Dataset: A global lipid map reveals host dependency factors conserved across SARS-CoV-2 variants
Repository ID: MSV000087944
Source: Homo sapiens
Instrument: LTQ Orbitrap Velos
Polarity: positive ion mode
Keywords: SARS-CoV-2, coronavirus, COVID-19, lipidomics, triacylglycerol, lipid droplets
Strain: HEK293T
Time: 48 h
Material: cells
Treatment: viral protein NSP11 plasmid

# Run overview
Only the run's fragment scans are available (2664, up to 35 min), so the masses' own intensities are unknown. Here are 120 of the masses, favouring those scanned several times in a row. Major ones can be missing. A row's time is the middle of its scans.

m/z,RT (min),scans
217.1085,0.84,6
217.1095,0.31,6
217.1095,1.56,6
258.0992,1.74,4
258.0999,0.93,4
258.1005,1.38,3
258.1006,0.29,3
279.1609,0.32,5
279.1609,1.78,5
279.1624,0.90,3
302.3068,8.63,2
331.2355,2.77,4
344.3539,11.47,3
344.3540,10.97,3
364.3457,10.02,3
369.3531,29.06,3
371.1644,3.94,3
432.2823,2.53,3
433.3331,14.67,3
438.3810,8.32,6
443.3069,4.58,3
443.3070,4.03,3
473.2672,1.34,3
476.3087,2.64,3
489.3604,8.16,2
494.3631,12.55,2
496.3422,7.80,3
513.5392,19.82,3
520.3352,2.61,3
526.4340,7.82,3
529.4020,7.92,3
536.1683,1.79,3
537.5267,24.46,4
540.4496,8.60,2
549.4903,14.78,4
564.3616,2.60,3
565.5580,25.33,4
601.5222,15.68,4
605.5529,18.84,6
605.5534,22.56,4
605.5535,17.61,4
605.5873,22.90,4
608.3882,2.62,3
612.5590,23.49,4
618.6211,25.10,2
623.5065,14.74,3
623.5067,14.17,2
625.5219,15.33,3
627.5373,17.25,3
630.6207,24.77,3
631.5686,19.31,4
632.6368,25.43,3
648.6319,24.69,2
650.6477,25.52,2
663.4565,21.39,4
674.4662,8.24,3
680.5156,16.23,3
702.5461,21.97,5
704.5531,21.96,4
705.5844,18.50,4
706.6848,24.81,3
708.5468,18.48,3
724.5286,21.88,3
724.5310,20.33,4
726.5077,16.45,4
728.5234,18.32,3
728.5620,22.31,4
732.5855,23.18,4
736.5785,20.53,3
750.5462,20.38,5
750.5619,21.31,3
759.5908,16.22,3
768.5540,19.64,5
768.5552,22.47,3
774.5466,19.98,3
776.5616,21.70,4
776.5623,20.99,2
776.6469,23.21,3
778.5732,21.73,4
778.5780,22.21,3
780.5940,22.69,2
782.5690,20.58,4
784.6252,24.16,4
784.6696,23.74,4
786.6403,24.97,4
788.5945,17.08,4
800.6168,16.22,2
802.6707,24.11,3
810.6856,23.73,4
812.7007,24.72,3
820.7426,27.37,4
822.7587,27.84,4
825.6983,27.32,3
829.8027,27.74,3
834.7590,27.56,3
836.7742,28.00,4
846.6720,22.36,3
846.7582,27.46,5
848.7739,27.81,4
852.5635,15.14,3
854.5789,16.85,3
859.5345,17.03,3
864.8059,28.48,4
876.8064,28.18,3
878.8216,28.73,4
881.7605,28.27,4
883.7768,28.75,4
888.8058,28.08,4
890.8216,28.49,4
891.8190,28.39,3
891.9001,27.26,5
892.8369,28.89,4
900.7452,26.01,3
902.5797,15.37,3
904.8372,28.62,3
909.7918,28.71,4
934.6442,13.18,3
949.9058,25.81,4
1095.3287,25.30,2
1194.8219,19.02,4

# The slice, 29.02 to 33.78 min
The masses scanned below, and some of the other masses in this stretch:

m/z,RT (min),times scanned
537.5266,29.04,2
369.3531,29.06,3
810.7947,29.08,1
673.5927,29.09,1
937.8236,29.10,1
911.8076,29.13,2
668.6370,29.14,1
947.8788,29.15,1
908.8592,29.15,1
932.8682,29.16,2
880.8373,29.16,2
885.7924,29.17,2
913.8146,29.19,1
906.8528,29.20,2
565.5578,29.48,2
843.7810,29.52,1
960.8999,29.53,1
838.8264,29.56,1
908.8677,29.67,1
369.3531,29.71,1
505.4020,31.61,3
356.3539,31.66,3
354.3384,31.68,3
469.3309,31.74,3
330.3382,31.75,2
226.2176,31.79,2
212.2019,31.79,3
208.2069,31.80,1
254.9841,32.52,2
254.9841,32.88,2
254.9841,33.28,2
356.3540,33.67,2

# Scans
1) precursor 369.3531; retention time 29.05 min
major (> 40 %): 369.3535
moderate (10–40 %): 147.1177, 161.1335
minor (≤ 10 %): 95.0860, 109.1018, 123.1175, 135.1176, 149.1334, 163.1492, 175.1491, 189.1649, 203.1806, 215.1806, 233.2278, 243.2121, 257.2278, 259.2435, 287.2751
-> Ion formula C27H45+; adduct and structure open. Likely class: Steroids and steroid derivatives.
Fragment ions:
95.0860 = C7H11+
109.1018 = C8H13+
123.1175 = C9H15+
135.1176 = C10H15+
147.1177 = C11H15+
149.1334 = C11H17+
161.1335 = C12H17+
163.1492 = C12H19+
175.1491 = C13H19+
189.1649 = C14H21+
203.1806 = C15H23+
215.1806 = C16H23+
233.2278 = C17H29+
243.2121 = C18H27+
257.2278 = C19H29+
259.2435 = C19H31+
287.2751 = C21H35+
369.3535 = C27H45+ precursor

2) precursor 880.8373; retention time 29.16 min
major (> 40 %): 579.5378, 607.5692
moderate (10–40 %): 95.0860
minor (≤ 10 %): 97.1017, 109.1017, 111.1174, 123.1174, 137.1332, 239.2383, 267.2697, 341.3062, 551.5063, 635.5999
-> Level 3: TG 52:0 | C55H106O6 | [M+NH4]+.
Fragment ions:
95.0860 = C7H11+
97.1017 = C7H13+
109.1017 = C8H13+
123.1174 = C9H15+
239.2383 = C16H31O+
267.2697 = C18H35O+
551.5063 = C35H67O4+
579.5378 = C37H71O4+
607.5692 = C39H75O4+

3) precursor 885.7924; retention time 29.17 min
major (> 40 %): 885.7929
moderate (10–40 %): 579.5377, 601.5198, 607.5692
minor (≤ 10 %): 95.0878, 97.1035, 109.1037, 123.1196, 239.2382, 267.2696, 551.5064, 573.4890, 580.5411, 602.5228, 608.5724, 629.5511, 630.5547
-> Elutes with scan 2, and the two masses fit one molecule, C55H106O6, as [M+NH4]+ there and [M+Na]+ here. The ion is then C55H106NaO6+.
Fragment ions:
239.2382 = C16H31O+
267.2696 = C18H35O+
551.5064 = C35H67O4+
573.4890 = C35H66NaO4+
579.5377 = C37H71O4+
601.5198 = C37H70NaO4+
607.5692 = C39H75O4+
629.5511 = C39H74NaO4+
885.7929 = C55H106NaO6+ precursor

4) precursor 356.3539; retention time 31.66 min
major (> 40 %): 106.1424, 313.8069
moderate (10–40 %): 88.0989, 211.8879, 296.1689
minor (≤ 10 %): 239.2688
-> Ion formula C22H46NO2+; adduct and structure open. Some main peaks are unassigned, so the spectrum may be mixed.

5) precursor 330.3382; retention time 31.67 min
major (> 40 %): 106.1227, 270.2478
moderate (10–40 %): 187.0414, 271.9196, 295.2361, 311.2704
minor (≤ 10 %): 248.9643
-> Ion C20H44NO2+, likely [M+NH4]+ of C20H40O2; structure open. Some main peaks are unassigned, so the spectrum may be mixed.

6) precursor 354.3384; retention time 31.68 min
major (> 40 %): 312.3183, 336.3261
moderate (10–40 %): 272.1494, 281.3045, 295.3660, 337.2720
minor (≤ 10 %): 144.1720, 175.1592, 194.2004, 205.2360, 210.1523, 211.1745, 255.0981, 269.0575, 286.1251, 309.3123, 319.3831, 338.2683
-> Ion formula C22H44NO2+; adduct and structure open. Some main peaks are unassigned, so the spectrum may be mixed.

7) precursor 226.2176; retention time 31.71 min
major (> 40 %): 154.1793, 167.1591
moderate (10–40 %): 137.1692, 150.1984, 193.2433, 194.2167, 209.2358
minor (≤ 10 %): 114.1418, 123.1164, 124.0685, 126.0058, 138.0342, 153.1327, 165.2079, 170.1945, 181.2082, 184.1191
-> Best ion formula, uncertain: C14H28NO+. A better scan would help confirm this. Some main peaks are unassigned, so the spectrum may be mixed.

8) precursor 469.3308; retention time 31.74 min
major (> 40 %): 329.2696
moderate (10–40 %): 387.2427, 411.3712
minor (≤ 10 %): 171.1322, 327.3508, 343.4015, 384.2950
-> Best ion formula, uncertain: C28H46NaO4+. A better scan would help confirm this.
Fragment ions:
329.2696 = C19H37O4+

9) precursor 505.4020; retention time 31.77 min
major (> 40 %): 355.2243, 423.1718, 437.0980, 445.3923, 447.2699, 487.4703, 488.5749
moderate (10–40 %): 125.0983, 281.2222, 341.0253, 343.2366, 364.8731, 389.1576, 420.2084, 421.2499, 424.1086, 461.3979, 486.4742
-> Best ion formula, uncertain: C30H53N2O4+. A better scan would help confirm this. Some main peaks are unassigned, so the spectrum may be mixed.

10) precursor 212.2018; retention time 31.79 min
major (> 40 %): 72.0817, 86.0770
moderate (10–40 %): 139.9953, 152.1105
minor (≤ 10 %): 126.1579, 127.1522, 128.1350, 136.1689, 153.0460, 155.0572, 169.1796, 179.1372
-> Best ion formula, uncertain: C13H26NO+. Some main peaks are unassigned, so the spectrum may be mixed.

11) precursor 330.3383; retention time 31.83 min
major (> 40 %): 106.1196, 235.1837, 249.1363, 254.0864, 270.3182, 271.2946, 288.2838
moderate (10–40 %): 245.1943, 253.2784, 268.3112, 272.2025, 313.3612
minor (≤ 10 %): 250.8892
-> Ion formula C20H44NO2+; adduct and structure open. Some main peaks are unassigned, so the spectrum may be mixed.

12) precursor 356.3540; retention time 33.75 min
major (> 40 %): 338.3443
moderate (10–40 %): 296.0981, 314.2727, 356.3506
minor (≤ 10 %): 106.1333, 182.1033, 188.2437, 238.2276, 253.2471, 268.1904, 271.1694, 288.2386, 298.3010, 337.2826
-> Ion formula C22H46NO2+; adduct and structure open.
Fragment ions:
338.3443 = C22H44NO+
356.3506 = C22H46NO2+ precursor

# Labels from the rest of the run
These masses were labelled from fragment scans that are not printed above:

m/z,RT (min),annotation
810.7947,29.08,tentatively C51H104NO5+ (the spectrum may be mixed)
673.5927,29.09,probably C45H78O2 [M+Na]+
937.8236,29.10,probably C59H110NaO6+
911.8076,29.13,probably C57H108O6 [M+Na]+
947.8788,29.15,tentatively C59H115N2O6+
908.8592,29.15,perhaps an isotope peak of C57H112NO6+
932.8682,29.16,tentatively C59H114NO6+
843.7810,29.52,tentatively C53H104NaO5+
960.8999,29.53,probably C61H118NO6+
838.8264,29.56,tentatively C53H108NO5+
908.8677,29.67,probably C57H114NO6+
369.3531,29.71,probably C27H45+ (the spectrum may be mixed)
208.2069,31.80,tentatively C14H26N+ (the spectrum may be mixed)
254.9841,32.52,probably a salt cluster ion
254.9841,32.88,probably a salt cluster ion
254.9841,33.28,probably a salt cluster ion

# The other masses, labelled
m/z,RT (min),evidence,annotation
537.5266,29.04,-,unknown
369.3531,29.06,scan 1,C27H45+
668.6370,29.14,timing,probably [M+NH4]+ of the molecule that gives 673.5927 (C45H78O2)
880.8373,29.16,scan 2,"TG 52:0, C55H106O6 [M+NH4]+"
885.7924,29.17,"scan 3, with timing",probably [M+Na]+ of the molecule that gives 880.8373 (TG 52:0)
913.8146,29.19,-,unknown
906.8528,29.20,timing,probably [M+NH4]+ of the molecule that gives 911.8076 (C57H108O6)
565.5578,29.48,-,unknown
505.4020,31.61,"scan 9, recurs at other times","tentatively C30H53N2O4+ (the spectrum may be mixed) (perhaps background, or a peak's tail)"
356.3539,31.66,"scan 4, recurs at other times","probably C22H46NO2+ (the spectrum may be mixed) (perhaps background, or a peak's tail)"
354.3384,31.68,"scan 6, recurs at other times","probably C22H44NO2+ (the spectrum may be mixed) (perhaps background, or a peak's tail)"
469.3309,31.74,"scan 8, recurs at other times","tentatively C28H46NaO4+ (perhaps background, or a peak's tail)"
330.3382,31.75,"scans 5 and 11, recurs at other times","probably C20H40O2 [M+NH4]+ (the spectrum may be mixed) (perhaps background, or a peak's tail)"
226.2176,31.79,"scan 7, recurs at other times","tentatively C14H28NO+ (the spectrum may be mixed) (perhaps background, or a peak's tail)"
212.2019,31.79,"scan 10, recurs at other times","tentatively C13H26NO+ (the spectrum may be mixed) (perhaps background, or a peak's tail)"
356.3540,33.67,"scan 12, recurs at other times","C22H46NO2+ (perhaps background, or a peak's tail)"

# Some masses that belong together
- At 29.09 min, 2 masses probably come from one molecule, C45H78O2: 673.5927 [M+Na]+ and 668.6370 [M+NH4]+.
- At 29.13 min, 2 masses probably come from one molecule, C57H108O6: 911.8076 [M+Na]+ and 906.8528 [M+NH4]+.
- At 29.16 min, 2 masses probably come from one molecule, TG 52:0 (C55H106O6): 880.8373 [M+NH4]+ and 885.7924 [M+Na]+.